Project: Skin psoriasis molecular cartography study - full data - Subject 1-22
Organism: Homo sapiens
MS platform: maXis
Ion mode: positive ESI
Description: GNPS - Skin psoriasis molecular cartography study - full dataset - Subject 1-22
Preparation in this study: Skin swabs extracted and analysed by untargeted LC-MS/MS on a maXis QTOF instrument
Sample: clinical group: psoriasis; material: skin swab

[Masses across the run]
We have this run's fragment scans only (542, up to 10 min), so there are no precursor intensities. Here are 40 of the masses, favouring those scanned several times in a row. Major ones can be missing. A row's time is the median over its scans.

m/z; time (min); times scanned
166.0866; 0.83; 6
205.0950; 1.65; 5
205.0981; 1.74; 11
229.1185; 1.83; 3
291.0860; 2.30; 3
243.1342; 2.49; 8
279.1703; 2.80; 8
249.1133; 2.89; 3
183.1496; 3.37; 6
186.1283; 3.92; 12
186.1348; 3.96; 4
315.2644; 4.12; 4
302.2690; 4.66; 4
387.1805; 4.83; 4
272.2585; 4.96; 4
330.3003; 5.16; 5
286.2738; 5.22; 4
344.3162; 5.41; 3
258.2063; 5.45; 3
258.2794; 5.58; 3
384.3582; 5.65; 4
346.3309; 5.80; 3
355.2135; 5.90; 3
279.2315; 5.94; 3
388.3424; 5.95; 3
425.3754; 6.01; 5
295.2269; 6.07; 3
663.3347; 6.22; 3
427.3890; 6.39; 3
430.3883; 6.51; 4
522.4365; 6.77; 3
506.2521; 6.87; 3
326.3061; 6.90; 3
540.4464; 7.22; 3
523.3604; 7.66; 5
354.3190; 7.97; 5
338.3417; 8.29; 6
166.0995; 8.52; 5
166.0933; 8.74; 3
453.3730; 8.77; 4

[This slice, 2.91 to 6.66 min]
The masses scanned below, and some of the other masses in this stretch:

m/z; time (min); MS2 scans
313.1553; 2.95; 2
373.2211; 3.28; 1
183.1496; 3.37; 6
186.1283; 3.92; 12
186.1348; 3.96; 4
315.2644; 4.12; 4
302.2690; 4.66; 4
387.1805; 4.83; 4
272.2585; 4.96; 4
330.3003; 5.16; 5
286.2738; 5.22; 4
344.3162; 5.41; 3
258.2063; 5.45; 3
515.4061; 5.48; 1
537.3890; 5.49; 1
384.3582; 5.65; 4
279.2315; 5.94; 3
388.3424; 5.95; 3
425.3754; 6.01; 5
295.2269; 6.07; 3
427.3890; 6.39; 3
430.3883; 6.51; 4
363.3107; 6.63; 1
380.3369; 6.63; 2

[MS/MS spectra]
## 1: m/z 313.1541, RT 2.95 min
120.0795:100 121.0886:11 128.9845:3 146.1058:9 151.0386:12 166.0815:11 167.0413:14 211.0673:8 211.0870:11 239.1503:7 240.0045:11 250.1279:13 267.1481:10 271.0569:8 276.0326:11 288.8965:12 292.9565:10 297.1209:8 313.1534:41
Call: C18H21N2O3+; most likely C18H20N2O3 as [M+H]+. No structure assigned. Class: Carboxylic acids and derivatives.
Peaks: 120.0795 C8H10N+ | 121.0886 C8H11N+• | 151.0386 C8H7O3+ | 211.0870 C13H11N2O+ | 267.1481 C17H19N2O+ (loss of CH2O2) | 297.1209 C17H17N2O3+ (loss of CH4) | 313.1534 C18H21N2O3+ (precursor)
Possible structures for C18H20N2O3 [M+H]+ (probability): Phe-Phe, NC(Cc1ccccc1)C(=O)NC(Cc1ccccc1)C(=O)O, p=43% | not listed, p=57%

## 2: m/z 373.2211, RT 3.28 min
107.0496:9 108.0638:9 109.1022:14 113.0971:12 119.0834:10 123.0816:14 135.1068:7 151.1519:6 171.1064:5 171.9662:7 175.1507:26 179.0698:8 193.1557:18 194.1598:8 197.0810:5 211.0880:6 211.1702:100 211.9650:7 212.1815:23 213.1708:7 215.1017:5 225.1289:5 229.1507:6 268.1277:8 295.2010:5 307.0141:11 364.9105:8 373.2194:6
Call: C19H33O7+; most likely C19H32O7 as [M+H]+. No structure assigned. Class: Fatty Acyls.
Peaks: 107.0496 C7H7O+ | 109.1022 C8H13+ | 113.0971 C7H13O+ | 123.0816 C8H11O+ | 179.0698 C10H11O3+ | 197.0810 C10H13O4+ | 211.1702 C13H23O2+ | 225.1289 C16H17O+ | 373.2194 C19H33O7+ (precursor)

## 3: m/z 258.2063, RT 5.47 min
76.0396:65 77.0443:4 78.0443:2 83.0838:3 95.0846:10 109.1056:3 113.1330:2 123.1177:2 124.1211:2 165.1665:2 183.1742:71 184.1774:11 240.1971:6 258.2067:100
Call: N-Lauroylglycine, CCCCCCCCCCCC(=O)NCC(=O)O or a close isomer (C14H27NO3, [M+H]+). Class: Carboxylic acids and derivatives.
Peaks: 76.0396 C2H6NO2+ | 95.0846 C7H11+ | 183.1742 C12H23O+ (loss of C2H5NO2) | 240.1971 C14H26NO2+ (loss of H2O) | 258.2067 C14H28NO3+ (precursor)

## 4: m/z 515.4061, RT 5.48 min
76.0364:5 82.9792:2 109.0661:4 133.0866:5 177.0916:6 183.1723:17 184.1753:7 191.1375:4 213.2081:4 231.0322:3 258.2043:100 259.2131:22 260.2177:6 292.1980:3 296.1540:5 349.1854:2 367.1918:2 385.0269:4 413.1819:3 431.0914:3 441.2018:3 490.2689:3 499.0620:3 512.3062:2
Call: Comes out with scan 3, and together they fit one molecule, C14H27NO3, as [M+H]+ there and [2M+H]+ here. That would make the ion C28H55N2O6+.
Peaks: 177.0916 C11H13O2+ | 258.2043 C14H28NO3+

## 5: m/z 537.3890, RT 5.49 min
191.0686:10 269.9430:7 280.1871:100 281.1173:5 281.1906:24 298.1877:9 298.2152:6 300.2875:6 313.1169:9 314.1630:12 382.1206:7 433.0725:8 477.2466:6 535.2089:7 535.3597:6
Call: Elutes with scan 3, and together they fit one molecule, C14H27NO3, as [M+H]+ there and [2M+Na]+ here. The ion is then C28H54N2NaO6+.
Peaks: 280.1871 C14H27NNaO3+ | 300.2875 C18H38NO2+

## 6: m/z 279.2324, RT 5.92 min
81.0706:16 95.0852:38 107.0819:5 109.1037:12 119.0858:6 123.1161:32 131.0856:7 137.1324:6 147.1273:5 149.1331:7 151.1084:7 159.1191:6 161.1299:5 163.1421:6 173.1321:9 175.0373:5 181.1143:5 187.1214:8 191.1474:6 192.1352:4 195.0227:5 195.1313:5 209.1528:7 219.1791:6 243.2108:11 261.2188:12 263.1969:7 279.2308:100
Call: The ion is C18H31O2+.
Peaks: 81.0706 C6H9+ | 95.0852 C7H11+ | 119.0858 C9H11+ | 123.1161 C9H15+ | 131.0856 C10H11+ | 137.1324 C10H17+ | 149.1331 C11H17+ | 209.1528 C13H21O2+ (loss of C5H10) | 243.2108 C18H27+ (loss of 2 H2O) | 279.2308 C18H31O2+ (precursor)

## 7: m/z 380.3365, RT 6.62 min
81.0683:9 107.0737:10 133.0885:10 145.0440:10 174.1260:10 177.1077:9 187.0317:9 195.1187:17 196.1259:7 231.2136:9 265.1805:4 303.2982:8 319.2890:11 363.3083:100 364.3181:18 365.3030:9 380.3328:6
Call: Likely 3,6,9,12-Tetraoxatetracosan-1-ol, CCCCCCCCCCCCOCCOCCOCCOCCO or a close isomer (C20H42O5, [M+NH4]+).
Peaks: 363.3083 C20H43O5+ (loss of NH3) | 380.3328 C20H46NO5+ (precursor)

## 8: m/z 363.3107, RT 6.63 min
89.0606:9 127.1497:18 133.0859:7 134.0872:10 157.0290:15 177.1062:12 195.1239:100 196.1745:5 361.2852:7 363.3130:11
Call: Elutes with scan 7, and the two masses fit one molecule, C20H42O5, as [M+NH4]+ there and [M+H]+ here. The ion is then C20H43O5+.
Peaks: 195.1239 C8H19O5+ | 363.3130 C20H43O5+ (precursor)
Possible structures for C20H42O5 [M+H]+ (probability): 3,6,9,12-Tetraoxatetracosan-1-ol, CCCCCCCCCCCCOCCOCCOCCOCCO, p=45% | 2-[2-[2-(2-dodecan-2-yloxyethoxy)ethoxy]ethoxy]ethanol, CCCCCCCCCCC(C)OCCOCCOCCOCCO, p=7% | not listed, p=48%

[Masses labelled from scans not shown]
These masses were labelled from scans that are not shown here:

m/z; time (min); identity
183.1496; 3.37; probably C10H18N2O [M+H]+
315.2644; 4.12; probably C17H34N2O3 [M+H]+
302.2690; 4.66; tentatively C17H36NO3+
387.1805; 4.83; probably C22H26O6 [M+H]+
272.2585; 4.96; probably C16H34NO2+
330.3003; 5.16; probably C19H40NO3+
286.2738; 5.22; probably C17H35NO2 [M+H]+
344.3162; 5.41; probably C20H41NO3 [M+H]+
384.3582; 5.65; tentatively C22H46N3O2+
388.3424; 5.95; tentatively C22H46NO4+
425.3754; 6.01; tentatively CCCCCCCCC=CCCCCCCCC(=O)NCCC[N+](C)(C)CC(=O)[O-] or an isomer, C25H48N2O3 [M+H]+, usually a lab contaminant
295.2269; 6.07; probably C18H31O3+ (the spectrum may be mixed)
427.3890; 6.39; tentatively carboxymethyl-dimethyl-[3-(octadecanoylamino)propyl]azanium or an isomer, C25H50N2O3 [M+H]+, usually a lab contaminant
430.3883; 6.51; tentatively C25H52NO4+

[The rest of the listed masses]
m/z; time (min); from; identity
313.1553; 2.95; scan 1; probably C18H20N2O3 [M+H]+
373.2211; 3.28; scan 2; probably C19H32O7 [M+H]+
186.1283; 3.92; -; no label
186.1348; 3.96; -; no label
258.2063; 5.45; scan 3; N-Lauroylglycine or an isomer, C14H27NO3 [M+H]+
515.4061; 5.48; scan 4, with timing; probably [2M+H]+ of the molecule that gives 258.2063 (N-Lauroylglycine or an isomer)
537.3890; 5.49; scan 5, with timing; probably [2M+Na]+ of the molecule that gives 258.2063 (N-Lauroylglycine or an isomer)
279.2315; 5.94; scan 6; C18H31O2+
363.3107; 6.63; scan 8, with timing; probably [M+H]+ of the molecule that gives 380.3369 (likely 3,6,9,12-Tetraoxatetracosan-1-ol or an isomer), usually a lab contaminant
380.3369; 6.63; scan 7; likely 3,6,9,12-Tetraoxatetracosan-1-ol or an isomer, C20H42O5 [M+NH4]+, usually a lab contaminant

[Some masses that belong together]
- At 5.45 min, 3 masses probably come from one molecule, N-Lauroylglycine or an isomer (C14H27NO3): 258.2063 [M+H]+, 515.4061 [2M+H]+ and 537.3890 [2M+Na]+.
- At 6.63 min, 2 masses probably come from one molecule, likely 3,6,9,12-Tetraoxatetracosan-1-ol or an isomer (C20H42O5), usually a lab contaminant: 380.3369 [M+NH4]+ and 363.3107 [M+H]+.